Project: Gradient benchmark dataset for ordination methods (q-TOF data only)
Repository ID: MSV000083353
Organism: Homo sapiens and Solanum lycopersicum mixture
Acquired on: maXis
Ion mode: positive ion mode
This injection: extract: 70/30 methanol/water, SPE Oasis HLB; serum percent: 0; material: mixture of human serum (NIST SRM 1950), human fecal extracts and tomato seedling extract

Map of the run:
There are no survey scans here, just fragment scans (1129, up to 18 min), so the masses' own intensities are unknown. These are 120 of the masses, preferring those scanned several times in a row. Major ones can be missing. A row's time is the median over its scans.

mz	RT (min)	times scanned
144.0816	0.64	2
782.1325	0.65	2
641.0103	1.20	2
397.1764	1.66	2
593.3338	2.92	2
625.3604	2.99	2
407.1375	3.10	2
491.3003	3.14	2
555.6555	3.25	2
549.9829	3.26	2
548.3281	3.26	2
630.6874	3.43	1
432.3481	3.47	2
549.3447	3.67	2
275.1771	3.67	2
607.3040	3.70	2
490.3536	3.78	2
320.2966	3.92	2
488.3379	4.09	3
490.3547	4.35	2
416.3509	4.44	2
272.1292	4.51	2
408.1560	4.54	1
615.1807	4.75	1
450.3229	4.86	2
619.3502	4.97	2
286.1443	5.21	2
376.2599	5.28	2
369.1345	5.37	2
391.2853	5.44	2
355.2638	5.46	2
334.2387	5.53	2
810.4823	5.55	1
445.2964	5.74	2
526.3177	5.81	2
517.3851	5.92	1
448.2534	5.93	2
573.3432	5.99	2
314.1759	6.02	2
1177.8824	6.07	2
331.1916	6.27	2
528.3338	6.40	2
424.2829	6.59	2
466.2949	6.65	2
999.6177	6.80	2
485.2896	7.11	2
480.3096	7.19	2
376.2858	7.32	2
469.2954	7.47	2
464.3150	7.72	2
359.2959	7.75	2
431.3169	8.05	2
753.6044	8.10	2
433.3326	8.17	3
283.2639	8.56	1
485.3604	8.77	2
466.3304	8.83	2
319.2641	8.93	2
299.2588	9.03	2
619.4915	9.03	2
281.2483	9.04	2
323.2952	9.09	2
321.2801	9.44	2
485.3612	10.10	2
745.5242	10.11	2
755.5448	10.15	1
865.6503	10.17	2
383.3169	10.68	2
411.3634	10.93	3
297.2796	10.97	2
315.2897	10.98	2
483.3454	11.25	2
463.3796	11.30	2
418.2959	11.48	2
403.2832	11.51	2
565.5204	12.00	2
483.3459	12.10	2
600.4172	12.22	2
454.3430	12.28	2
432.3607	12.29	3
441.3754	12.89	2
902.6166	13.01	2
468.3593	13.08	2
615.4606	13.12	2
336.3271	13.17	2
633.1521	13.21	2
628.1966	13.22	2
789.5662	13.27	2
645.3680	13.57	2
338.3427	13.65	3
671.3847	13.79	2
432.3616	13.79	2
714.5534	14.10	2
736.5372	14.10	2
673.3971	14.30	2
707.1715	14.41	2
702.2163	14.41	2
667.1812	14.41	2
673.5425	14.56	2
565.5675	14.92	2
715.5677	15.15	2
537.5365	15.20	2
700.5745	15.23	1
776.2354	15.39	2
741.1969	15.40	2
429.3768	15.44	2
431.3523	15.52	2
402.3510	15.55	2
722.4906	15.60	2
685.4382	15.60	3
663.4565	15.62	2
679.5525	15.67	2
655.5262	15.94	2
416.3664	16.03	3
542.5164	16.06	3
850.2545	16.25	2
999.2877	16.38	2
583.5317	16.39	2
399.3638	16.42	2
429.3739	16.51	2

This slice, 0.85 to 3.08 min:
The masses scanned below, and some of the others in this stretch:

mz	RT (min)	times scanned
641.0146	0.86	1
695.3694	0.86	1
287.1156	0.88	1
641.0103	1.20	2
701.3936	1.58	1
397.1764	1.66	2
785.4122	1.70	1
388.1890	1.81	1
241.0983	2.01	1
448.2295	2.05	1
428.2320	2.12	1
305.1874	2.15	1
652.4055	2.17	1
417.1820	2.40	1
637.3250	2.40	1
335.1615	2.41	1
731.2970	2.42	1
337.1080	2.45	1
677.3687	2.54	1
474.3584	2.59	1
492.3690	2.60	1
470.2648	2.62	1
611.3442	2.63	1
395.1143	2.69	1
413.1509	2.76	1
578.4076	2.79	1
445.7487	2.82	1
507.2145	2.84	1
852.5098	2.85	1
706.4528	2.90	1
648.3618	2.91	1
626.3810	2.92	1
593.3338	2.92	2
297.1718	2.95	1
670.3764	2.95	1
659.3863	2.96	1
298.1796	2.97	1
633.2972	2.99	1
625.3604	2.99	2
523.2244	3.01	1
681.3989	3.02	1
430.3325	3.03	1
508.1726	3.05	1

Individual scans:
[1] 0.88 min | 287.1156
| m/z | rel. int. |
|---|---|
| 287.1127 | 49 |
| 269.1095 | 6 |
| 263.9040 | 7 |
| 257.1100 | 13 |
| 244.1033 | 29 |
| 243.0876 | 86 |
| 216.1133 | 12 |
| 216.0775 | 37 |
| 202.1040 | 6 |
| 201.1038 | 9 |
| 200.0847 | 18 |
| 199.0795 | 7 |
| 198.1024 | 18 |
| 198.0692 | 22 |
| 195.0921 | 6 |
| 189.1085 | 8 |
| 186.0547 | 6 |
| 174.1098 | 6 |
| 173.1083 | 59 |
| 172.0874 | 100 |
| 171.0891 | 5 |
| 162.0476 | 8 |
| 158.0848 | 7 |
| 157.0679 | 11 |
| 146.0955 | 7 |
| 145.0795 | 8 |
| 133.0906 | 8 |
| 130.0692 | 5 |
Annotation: Likely formula C14H14N4O3 ([M+H]+, ion C14H15N4O3+). (p = 0.96). Likely class: Pteridines and derivatives.
Possible structures for C14H14N4O3 [M+H]+ (probability): 10-(2-hydroxyethyl)-7,8-dimethylbenzo[g]pteridine-2,4-dione, Cc1cc2nc3c(=O)[nH]c(=O)nc-3n(CCO)c2cc1C (0.56) | something else (0.44)
Peak assignments: 172.0874 C10H10N3+ (loss of C4H5NO3) | 173.1083 C11H13N2+ (loss of C3H2N2O3) | 186.0547 C11H8NO2+ (loss of C3H7N3O) | 195.0921 C13H11N2+ (loss of CH4N2O3) | 198.1024 C12H12N3+ (loss of C2H3NO3) | 216.0775 C11H10N3O2+ (loss of C3H5NO) | 216.1133 C12H14N3O+ (loss of C2HNO2) | 243.0876 C12H11N4O2+ (loss of C2H4O) | 287.1127 C14H15N4O3+ (precursor)

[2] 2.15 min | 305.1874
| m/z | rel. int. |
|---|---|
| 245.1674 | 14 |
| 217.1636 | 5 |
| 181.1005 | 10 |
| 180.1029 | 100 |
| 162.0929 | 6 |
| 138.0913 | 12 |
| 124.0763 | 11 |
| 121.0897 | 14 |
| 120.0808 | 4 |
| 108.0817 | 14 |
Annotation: Composition C17H25N2O3+; not identified further. (p = 0.98).
Peak assignments: 108.0817 C7H10N+ (loss of C10H15NO3) | 120.0808 C8H10N+ (loss of C9H15NO3) | 121.0897 C8H11N+• | 124.0763 C7H10NO+ (loss of C10H15NO2) | 138.0913 C8H12NO+ (loss of C9H13NO2) | 180.1029 C10H14NO2+ (loss of C7H11NO) | 181.1005 C14H13+

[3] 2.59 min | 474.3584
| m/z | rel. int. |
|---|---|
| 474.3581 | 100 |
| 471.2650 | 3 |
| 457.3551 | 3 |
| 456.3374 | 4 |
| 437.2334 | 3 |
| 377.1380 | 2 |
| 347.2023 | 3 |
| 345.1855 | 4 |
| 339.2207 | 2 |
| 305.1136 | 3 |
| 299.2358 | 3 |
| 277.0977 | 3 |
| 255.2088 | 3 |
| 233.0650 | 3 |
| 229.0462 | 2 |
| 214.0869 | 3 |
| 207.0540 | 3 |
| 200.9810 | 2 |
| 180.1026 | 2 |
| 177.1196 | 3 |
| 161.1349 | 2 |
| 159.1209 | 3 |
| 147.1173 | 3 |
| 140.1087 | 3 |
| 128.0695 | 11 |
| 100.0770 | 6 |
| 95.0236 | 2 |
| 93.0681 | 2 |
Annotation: Ion formula probably C29H48NO4+.

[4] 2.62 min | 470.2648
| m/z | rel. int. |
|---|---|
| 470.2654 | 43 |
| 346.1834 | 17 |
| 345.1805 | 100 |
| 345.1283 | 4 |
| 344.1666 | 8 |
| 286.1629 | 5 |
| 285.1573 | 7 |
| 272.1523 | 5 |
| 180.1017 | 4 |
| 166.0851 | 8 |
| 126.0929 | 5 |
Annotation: Ion formula probably C26H36N3O5+. Possibly formed in the source. (p = 0.69).
Peak assignments: 180.1017 C10H14NO2+ | 344.1666 C23H22NO2+ | 345.1805 C19H25N2O4+ (loss of C7H11NO) | 470.2654 C26H36N3O5+ (precursor)

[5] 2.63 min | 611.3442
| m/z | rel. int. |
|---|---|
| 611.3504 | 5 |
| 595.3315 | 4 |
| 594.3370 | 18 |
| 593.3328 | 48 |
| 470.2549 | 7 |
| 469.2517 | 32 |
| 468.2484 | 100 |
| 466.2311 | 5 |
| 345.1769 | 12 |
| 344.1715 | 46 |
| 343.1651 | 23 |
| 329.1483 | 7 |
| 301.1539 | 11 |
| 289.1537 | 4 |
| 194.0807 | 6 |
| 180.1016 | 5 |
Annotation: Likely formula C33H46N4O7 ([M+H]+, ion C33H47N4O7+). (p = 0.97). Likely class: Tetrapyrroles and derivatives.
Possible structures for C33H46N4O7 [M+H]+ (probability): CCC1C(C=C2NC(Cc3[nH]c(CC4NC(=O)C(C(C)O)=C4C)c(C)c3CCC(=O)O)=C(CCC(=O)O)C2C)NC(=O)C1C (0.06) | CC=C1C(O)NC(Cc2[nH]c(C=c3[nH]c(=C(O)C4NC(=O)C(C)C4CC)c(C)c3CCC(=O)O)c(CCC(=O)O)c2C)C1C (0.06) | something else (0.88)
Peak assignments: 180.1016 C10H14NO2+ | 194.0807 C10H12NO3+ | 289.1537 C16H21N2O3+ | 301.1539 C17H21N2O3+ | 329.1483 C18H21N2O4+ | 343.1651 C19H23N2O4+ | 344.1715 C16H26NO7+ | 466.2311 C26H32N3O5+ (loss of C7H15NO2) | 468.2484 C26H34N3O5+ (loss of C7H13NO2) | 593.3328 C33H45N4O6+ (loss of H2O) | 611.3504 C33H47N4O7+ (precursor)

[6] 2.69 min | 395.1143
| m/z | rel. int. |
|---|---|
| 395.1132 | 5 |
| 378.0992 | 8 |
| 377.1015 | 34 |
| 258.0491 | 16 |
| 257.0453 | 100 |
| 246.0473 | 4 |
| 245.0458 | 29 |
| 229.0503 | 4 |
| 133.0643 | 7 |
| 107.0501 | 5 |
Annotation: Likely formula C22H18O7 ([M+H]+, ion C22H19O7+). (p = 0.97).
Peak assignments: 107.0501 C7H7O+ | 133.0643 C9H9O+ | 229.0503 C13H9O4+ (loss of C9H10O3) | 245.0458 C13H9O5+ (loss of C9H10O2) | 257.0453 C14H9O5+ (loss of C8H10O2) | 377.1015 C22H17O6+ (loss of H2O) | 395.1132 C22H19O7+ (precursor)

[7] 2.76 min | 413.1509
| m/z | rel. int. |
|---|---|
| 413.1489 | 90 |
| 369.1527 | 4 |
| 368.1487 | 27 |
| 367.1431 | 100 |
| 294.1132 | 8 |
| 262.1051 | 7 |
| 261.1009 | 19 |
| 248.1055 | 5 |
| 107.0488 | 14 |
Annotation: Likely formula C25H20N2O4 ([M+H]+, ion C25H21N2O4+). (p = 0.81).
Peak assignments: 107.0488 C7H7O+ | 261.1009 C17H13N2O+ (loss of C8H8O3) | 294.1132 C18H16NO3+ (loss of C7H5NO) | 367.1431 C24H19N2O2+ (loss of CH2O2) | 413.1489 C25H21N2O4+ (precursor)

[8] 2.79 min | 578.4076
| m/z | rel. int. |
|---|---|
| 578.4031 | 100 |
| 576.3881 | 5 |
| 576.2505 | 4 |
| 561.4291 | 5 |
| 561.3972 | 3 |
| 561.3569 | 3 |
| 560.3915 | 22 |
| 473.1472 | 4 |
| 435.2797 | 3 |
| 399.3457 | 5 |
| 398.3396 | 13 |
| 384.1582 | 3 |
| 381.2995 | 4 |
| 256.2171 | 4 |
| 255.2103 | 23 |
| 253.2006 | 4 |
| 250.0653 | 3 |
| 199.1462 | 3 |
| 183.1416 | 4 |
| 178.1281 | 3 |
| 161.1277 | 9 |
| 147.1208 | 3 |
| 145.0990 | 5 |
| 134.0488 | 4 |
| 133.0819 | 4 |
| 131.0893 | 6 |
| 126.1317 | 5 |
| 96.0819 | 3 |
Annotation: Ion formula probably C33H56NO7+.

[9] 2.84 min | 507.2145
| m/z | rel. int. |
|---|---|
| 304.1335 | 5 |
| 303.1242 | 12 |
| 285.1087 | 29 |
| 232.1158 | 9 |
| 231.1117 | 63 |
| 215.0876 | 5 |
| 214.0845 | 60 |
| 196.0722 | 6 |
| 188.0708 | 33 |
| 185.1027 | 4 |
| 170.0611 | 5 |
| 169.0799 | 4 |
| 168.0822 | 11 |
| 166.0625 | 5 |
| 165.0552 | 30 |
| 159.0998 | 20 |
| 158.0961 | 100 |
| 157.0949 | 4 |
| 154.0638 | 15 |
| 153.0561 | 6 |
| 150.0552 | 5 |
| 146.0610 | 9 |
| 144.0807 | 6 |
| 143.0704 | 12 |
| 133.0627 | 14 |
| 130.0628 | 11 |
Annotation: Small ions: 158.0961 C11H12N+, 144.0807 C10H10N+.

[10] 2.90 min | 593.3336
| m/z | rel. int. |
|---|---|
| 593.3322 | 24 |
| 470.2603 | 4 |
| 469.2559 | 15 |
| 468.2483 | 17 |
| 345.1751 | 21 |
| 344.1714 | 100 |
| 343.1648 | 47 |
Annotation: Likely formula C33H44N4O6 ([M+H]+, ion C33H45N4O6+). (p = 0.73). Likely class: Tetrapyrroles and derivatives.
Possible structures for C33H44N4O6 [M+H]+ (probability): CCC1=C(C)C(Cc2[nH]c(C=C3N=C(CC4NC(=O)C(C)C4CC)C(C)=C3CCC(=O)O)c(CCC(=O)O)c2C)NC1=O (in silico) (0.16) | something else (0.84)
Peak assignments: 343.1648 C19H23N2O4+ | 468.2483 C26H34N3O5+ (loss of C7H11NO) | 469.2559 C28H37O6+ (loss of C5H8N4) | 593.3322 C33H45N4O6+ (precursor)

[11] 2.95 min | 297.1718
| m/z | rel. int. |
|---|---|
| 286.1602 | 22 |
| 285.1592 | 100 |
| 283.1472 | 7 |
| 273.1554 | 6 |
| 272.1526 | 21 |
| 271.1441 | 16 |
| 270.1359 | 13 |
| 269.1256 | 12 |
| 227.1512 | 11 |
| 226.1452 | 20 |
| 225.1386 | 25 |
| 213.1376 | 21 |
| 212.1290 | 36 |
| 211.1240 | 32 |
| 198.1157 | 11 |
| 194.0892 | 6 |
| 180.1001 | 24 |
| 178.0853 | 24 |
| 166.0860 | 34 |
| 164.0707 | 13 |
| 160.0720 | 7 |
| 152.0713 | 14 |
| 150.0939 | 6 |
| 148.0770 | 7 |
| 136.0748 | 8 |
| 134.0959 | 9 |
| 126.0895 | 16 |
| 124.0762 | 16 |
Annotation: Small ions: 134.0959 C9H12N+, 124.0762 C7H10NO+.

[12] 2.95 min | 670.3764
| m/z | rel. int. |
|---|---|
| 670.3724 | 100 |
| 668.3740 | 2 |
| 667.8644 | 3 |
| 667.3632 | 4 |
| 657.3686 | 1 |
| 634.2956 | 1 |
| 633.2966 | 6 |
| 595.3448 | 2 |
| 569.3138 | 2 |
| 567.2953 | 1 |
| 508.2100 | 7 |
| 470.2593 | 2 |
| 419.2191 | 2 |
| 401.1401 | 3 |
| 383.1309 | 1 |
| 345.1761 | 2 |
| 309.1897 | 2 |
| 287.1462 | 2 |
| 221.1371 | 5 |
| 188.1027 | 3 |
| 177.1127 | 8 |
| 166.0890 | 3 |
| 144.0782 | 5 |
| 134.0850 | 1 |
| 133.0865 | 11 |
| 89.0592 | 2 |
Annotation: Mass differences fit C2H5NO2 to 595.3448. Small ions: 133.0865 C6H13O3+, 89.0592 C4H9O2+.

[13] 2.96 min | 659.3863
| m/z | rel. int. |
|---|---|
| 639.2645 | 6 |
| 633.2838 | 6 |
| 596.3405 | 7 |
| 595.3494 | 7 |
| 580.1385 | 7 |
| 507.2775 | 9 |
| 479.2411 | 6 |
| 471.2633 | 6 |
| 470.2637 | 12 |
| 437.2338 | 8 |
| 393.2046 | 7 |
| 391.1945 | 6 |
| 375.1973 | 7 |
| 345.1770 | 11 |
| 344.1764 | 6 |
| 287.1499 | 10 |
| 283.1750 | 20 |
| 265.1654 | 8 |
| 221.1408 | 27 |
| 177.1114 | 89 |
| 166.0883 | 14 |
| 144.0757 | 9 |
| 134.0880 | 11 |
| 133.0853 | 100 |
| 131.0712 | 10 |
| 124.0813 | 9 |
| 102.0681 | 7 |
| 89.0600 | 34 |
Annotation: Small ions: 131.0712 C6H11O3+, 89.0600 C4H9O2+.

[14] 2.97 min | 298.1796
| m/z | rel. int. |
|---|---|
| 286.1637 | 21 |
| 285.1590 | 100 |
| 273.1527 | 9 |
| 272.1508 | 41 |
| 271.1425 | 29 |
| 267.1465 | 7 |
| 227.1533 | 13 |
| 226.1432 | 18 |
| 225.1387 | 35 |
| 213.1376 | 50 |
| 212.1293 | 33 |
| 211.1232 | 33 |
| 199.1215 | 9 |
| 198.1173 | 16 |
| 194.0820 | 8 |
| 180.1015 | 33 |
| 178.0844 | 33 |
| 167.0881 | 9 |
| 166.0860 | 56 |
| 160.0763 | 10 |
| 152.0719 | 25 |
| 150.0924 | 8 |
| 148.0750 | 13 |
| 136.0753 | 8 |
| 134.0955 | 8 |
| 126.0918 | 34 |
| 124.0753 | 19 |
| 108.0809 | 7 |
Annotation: Small ions: 150.0924 C9H12NO+, 126.0918 C7H12NO+, 108.0809 C7H10N+.

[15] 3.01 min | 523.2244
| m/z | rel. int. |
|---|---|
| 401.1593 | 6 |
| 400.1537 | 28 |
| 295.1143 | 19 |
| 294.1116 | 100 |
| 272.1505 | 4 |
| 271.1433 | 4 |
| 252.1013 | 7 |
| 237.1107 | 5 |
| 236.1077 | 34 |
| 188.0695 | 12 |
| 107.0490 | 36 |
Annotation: Ion formula probably C32H31N2O5+. (p = 0.69).
Peak assignments: 107.0490 C7H7O+ | 188.0695 C11H10NO2+ | 236.1077 C16H14NO+ | 252.1013 C16H14NO2+ | 271.1433 C16H19N2O2+ | 294.1116 C18H16NO3+ | 400.1537 C25H22NO4+ (loss of C7H9NO)

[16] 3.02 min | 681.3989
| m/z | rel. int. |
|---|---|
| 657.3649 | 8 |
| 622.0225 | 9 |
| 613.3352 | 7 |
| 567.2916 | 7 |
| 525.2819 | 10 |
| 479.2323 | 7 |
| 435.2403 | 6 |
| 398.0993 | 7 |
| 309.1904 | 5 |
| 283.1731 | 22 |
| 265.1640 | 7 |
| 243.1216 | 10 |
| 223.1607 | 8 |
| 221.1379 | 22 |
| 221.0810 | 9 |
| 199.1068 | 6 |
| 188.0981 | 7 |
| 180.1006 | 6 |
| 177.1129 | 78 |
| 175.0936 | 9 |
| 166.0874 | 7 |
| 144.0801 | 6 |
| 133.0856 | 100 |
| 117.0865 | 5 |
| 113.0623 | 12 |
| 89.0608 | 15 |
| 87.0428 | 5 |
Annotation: Small ions: 166.0874 C9H12NO2+, 144.0801 C10H10N+, 89.0608 C4H9O2+.

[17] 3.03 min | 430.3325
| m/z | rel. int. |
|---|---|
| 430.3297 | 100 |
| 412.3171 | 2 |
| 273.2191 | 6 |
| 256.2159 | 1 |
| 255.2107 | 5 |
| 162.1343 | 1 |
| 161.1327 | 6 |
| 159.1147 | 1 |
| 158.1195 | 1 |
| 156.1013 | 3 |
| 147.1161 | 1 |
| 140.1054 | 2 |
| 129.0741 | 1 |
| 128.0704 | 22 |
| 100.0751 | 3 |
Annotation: Likely formula C27H43NO3 ([M+H]+, ion C27H44NO3+). (p = 0.87). Likely class: Steroids and steroid derivatives.
Peak assignments: 100.0751 C5H10NO+ | 128.0704 C6H10NO2+ | 147.1161 C11H15+ | 156.1013 C8H14NO2+ | 161.1327 C12H17+ | 255.2107 C19H27+ (loss of C8H17NO3) | 430.3297 C27H44NO3+ (precursor)

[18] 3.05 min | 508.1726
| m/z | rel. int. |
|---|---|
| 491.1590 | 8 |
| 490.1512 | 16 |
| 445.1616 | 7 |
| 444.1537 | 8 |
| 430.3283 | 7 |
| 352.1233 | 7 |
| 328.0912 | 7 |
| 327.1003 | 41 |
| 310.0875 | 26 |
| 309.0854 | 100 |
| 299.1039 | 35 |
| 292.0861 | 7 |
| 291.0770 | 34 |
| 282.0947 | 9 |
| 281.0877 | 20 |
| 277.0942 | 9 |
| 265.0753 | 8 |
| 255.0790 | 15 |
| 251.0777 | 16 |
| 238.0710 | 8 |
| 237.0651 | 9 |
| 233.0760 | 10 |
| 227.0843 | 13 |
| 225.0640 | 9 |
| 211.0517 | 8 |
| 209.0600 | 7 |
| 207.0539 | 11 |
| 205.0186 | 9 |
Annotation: Ion formula probably C26H26N3O8+. (p = 0.54).
Peak assignments: 207.0539 C10H9NO4+• | 209.0600 C14H9O2+ | 211.0517 C12H7N2O2+ | 227.0843 C18H11+ | 233.0760 C8H13N2O6+ | 237.0651 C14H9N2O2+ | 238.0710 C11H12NO5+ | 251.0777 C9H15O8+ | 282.0947 C8H16N3O8+ | 291.0770 C17H11N2O3+ | 299.1039 C16H15N2O4+ | 309.0854 C17H13N2O4+ (loss of C9H13NO4) | 328.0912 C16H14N3O5+ (loss of C10H12O3) | 444.1537 C25H22N3O5+ (loss of CH2O2 + H2O)

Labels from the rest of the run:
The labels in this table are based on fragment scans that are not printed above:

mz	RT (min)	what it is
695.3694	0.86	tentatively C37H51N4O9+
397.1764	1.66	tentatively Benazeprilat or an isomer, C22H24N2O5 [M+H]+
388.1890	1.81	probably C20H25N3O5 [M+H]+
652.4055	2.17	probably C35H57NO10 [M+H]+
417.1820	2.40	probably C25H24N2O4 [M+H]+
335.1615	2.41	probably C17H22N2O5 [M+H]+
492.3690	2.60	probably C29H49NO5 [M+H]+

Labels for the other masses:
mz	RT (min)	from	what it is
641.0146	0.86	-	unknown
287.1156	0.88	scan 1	probably C14H14N4O3 [M+H]+
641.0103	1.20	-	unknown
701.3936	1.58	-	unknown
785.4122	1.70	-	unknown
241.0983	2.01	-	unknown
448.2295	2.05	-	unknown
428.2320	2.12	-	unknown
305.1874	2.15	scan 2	C17H25N2O3+
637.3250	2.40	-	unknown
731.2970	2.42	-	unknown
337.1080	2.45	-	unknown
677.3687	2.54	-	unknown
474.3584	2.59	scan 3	tentatively C29H48NO4+
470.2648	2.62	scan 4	tentatively C26H36N3O5+
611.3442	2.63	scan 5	probably C33H46N4O7 [M+H]+
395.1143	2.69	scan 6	probably C22H18O7 [M+H]+
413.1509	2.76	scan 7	probably C25H20N2O4 [M+H]+
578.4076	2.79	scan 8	tentatively C33H56NO7+
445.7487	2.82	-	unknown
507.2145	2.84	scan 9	unknown
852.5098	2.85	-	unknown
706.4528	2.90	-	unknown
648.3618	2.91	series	probably an ethoxylated polymer, one of a series with steps of C2H4O
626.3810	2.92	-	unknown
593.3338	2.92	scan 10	probably C33H44N4O6 [M+H]+
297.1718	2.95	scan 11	unknown
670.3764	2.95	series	probably an ethoxylated polymer, one of a series with steps of C2H4O
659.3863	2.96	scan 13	unknown
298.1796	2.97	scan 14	unknown
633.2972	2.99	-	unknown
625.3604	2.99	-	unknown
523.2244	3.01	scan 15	tentatively C32H31N2O5+
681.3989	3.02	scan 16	unknown
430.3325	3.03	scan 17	probably C27H43NO3 [M+H]+
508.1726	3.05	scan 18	tentatively C26H26N3O8+